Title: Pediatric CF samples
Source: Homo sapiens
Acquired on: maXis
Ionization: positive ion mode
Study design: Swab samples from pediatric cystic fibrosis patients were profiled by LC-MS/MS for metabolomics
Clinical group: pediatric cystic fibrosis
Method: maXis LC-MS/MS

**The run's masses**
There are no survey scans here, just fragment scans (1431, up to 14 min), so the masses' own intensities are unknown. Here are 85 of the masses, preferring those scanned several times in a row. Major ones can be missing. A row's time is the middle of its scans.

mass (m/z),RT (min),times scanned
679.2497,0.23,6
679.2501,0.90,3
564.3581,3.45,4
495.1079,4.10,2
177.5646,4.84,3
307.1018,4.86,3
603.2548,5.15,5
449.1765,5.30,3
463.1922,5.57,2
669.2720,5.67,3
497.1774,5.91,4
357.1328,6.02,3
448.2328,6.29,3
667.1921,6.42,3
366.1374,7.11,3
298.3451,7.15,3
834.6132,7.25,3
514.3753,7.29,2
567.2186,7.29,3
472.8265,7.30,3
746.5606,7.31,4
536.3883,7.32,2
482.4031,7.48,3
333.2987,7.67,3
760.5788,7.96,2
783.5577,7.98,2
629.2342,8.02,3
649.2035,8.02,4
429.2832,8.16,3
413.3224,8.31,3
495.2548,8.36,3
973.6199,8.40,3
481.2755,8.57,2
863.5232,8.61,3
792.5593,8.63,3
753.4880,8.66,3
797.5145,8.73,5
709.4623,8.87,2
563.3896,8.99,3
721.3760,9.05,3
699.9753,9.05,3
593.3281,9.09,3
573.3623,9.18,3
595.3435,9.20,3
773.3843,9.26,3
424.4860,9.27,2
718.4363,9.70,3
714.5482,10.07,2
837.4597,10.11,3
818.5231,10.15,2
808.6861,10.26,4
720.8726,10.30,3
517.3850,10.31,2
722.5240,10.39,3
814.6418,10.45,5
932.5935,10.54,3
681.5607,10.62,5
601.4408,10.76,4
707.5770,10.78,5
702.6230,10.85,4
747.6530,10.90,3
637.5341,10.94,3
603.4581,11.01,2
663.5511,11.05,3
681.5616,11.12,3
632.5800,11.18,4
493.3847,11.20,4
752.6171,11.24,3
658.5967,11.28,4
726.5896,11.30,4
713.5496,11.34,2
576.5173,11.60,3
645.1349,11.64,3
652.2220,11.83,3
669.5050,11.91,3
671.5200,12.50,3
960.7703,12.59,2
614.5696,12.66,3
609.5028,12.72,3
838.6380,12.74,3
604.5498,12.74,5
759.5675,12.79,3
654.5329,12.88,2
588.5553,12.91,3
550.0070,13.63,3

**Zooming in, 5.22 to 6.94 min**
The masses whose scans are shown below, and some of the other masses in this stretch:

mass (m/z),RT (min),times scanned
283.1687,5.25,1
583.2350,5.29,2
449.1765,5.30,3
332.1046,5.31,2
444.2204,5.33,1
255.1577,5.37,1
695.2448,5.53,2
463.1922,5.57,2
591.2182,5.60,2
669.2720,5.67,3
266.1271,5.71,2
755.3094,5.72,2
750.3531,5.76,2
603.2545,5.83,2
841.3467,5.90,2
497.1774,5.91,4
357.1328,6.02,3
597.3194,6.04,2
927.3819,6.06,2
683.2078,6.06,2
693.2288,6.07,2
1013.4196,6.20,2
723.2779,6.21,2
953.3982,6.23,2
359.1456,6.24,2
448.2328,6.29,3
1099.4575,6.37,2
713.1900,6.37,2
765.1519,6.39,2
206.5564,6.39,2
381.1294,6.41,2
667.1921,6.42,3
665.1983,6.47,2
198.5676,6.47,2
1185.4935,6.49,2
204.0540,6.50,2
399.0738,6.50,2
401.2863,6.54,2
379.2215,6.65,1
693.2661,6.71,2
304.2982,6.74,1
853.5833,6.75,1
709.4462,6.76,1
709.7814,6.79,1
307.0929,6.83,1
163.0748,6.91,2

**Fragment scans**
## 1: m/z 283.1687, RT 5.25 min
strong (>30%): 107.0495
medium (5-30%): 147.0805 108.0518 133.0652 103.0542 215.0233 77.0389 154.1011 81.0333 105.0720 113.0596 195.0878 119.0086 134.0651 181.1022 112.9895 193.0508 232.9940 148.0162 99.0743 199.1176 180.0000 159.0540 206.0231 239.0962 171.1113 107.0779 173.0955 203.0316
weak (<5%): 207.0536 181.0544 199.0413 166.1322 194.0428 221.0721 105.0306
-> Ion formula probably C19H23O2+.
Annotated peaks: m/z 77.0389 C6H5+; m/z 81.0333 C5H5O+; m/z 103.0542 C8H7+; m/z 107.0495 C7H7O+; m/z 113.0596 C6H9O2+; m/z 133.0652 C9H9O+; m/z 147.0805 C10H11O+; m/z 173.0955 C12H13O+

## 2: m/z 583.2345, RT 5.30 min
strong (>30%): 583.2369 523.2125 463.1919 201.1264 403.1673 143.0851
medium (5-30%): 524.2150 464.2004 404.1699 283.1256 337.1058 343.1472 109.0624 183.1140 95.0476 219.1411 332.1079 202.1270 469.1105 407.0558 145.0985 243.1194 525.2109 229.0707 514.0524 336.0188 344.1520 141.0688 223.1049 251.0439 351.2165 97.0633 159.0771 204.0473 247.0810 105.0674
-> Ion formula probably C26H40NaO13+.
Annotated peaks: m/z 109.0624 C5H10NaO+; m/z 141.0688 C11H9+; m/z 143.0851 C11H11+; m/z 159.0771 C9H12NaO+; m/z 201.1264 C14H17O+; m/z 229.0707 C10H13O6+; m/z 243.1194 C10H20NaO5+; m/z 247.0810 C10H15O7+; m/z 351.2165 C20H31O5+; m/z 463.1919 C22H32NaO9+; m/z 523.2125 C24H36NaO11+; m/z 583.2369 precursor

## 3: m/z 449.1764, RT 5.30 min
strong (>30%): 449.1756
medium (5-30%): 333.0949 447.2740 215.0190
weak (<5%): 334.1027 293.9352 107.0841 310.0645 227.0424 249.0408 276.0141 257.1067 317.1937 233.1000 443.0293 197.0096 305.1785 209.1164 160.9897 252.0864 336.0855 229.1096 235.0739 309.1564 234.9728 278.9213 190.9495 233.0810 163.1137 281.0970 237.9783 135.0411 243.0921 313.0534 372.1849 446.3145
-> Ion formula probably C21H30NaO9+. This scan alone may not settle the call.

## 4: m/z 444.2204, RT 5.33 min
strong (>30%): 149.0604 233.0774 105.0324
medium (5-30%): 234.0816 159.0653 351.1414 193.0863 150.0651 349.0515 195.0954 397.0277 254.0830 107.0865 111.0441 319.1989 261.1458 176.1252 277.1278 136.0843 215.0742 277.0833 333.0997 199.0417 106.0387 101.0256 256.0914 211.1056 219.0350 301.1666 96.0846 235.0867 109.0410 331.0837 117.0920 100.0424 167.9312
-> Ion formula probably C21H34NO9+. This scan alone may not settle the call.

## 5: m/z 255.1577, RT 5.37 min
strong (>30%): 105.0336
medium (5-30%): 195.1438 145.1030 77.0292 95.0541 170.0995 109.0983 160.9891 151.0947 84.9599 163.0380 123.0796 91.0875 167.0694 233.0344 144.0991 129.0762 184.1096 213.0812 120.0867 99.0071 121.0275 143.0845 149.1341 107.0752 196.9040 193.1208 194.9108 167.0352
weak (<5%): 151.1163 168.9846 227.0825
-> Small ions: 99.0071 C4H3O3+. Ranked ion formulas (unconfirmed): C14H23O4+, score 0.10.

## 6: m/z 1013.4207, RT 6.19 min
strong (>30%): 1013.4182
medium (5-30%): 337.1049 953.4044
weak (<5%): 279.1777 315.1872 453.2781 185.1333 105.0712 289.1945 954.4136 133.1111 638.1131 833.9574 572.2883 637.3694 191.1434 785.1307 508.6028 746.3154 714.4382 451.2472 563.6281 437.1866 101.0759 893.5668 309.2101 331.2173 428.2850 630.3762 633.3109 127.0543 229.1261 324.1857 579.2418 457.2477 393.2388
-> Ion formula probably C46H70NaO23+. This scan alone may not settle the call.

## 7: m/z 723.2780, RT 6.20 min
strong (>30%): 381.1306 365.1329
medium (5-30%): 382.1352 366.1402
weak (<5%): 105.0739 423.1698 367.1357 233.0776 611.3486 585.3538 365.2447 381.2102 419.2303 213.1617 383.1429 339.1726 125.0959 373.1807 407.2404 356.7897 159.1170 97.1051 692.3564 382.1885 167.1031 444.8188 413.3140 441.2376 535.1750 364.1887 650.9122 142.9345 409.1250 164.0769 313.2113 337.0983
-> Ion formula probably C40H44NaO11+. This scan alone may not settle the call.
Annotated peaks: m/z 365.1329 C29H17+; m/z 366.1402 C29H18+•; m/z 423.1698 C30H24NaO+

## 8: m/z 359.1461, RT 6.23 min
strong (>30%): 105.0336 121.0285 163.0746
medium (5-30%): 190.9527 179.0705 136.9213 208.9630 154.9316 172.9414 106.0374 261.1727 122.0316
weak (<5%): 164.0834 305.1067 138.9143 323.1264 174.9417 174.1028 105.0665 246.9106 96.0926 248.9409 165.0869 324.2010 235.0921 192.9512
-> C20H23O6+; most likely C20H22O6 as [M+H]+. No structure assigned. This scan alone may not settle the call.
Annotated peaks: m/z 105.0336 C7H5O+; m/z 121.0285 C7H5O2+; m/z 163.0746 C10H11O2+; m/z 179.0705 C10H11O3+

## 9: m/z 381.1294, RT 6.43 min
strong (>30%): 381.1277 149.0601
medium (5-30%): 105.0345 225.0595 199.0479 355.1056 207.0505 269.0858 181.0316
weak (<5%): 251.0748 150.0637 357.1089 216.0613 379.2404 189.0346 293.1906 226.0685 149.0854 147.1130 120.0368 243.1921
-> Ion formula C20H22NaO6+; adduct and structure open. This scan alone may not settle the call.

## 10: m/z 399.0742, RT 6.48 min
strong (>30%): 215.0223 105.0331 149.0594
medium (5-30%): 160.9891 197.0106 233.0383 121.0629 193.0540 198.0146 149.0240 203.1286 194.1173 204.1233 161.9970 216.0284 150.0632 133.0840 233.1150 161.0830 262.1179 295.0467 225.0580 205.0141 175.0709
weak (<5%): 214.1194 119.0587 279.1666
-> Ion formula probably C18H15N4O5S+.
Annotated peaks: m/z 105.0331 C7H5O+; m/z 149.0594 C9H9O2+; m/z 160.9891 C5H5O4S+; m/z 161.9970 C3H4N3O3S+; m/z 193.0540 C8H9N4S+; m/z 233.0383 C11H9N2O2S+

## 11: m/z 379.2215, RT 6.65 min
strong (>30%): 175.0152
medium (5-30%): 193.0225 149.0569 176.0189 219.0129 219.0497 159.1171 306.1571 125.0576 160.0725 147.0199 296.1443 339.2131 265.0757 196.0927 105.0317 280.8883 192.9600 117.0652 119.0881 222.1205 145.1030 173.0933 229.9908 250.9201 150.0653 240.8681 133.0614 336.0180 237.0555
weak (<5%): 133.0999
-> Small ions: 159.1171 C12H15+, 117.0652 C4H9N2O2+. Ranked ion formulas (unconfirmed): C19H28N6NaO+, score 0.29.

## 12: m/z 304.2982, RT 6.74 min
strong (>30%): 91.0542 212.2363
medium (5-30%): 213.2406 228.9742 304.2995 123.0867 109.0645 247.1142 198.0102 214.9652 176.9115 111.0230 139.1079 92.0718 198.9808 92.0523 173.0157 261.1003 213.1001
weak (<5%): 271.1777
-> Ion formula C21H38N+; adduct and structure open. Class: Benzene and substituted derivatives.
Annotated peaks: m/z 91.0542 C7H7+; m/z 212.2363 C14H30N+; m/z 304.2995 precursor

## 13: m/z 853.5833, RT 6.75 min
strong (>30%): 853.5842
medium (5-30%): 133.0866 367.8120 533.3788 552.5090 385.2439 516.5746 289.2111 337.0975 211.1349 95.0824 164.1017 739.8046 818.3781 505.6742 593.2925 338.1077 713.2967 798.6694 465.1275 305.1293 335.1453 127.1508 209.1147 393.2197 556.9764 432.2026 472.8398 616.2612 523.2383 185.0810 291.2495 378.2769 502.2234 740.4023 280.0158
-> Ion formula probably C42H86NaO15+. This ion alone may not settle the call.

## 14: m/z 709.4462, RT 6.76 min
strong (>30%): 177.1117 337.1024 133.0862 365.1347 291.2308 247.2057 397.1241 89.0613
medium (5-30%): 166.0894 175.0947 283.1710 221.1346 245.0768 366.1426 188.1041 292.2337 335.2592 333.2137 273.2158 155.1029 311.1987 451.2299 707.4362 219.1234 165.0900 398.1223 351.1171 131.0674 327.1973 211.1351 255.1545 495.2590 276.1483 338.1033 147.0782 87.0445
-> Small ions: 133.0862 C6H13O3+, 87.0445 C4H7O2+. Commonly read as 133.0862 (polyethylene glycol unit), though other structures fit.

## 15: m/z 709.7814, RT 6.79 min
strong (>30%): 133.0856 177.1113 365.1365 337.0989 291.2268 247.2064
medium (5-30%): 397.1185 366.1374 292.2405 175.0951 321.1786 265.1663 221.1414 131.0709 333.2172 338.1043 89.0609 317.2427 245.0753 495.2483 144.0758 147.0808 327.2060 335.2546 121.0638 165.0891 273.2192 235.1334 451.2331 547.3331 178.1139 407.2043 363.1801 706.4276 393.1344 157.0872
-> Small ions: 144.0758 C5H10N3O2+, 133.0856 C6H13O3+. Commonly read as 133.0856 (polyethylene glycol unit), though other structures fit.

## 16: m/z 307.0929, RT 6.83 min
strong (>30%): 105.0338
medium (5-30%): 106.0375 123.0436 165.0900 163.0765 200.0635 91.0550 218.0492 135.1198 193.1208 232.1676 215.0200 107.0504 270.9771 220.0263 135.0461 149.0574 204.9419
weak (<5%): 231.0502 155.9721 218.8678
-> C17H16NaO4+; most likely C17H16O4 as [M+Na]+. No structure assigned.
Annotated peaks: m/z 105.0338 C7H5O+; m/z 123.0436 C7H7O2+; m/z 149.0574 C7H10NaO2+; m/z 165.0900 C10H13O2+
Ranked candidates for C17H16O4 [M+Na]+: 45% CC(COC(=O)c1ccccc1)OC(=O)c1ccccc1; 9% 3-benzoyloxypropyl benzoate, O=C(OCCCOC(=O)c1ccccc1)c1ccccc1; 46% something else

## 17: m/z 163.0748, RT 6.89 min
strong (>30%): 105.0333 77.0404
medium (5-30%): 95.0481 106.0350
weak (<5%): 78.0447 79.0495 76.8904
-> Ion formula C10H11O2+; adduct and structure open. This scan alone may not settle the call.
Annotated peaks: m/z 95.0481 C6H7O+; m/z 105.0333 C7H5O+

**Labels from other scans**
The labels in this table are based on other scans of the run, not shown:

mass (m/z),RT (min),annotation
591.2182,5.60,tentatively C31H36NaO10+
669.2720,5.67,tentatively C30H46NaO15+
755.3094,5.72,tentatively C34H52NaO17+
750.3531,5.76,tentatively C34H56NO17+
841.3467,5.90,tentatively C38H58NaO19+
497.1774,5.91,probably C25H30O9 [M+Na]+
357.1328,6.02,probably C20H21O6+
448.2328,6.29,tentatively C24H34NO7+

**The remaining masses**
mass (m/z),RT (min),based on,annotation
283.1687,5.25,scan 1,tentatively C19H23O2+
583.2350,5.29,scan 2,tentatively C26H40NaO13+
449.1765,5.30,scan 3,tentatively C21H30NaO9+
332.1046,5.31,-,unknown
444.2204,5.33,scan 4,tentatively C21H34NO9+
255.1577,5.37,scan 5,unknown
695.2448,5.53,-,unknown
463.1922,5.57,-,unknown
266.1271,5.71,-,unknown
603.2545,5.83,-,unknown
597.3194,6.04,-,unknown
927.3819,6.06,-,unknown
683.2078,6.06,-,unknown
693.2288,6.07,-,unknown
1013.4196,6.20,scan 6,tentatively C46H70NaO23+
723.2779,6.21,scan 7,tentatively C40H44NaO11+
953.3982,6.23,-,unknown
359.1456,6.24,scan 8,probably C20H22O6 [M+H]+
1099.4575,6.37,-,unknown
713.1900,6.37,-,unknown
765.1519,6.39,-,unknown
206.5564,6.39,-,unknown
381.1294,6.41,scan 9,probably C20H22NaO6+
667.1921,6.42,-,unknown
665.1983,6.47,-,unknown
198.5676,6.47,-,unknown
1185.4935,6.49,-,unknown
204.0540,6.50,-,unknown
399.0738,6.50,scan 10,tentatively C18H15N4O5S+
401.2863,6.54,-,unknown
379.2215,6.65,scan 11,unknown
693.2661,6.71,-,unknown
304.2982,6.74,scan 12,C21H38N+
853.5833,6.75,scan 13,tentatively C42H86NaO15+
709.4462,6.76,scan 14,unknown
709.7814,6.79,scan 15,unknown
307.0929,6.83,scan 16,probably C17H16O4 [M+Na]+
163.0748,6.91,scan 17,probably C10H11O2+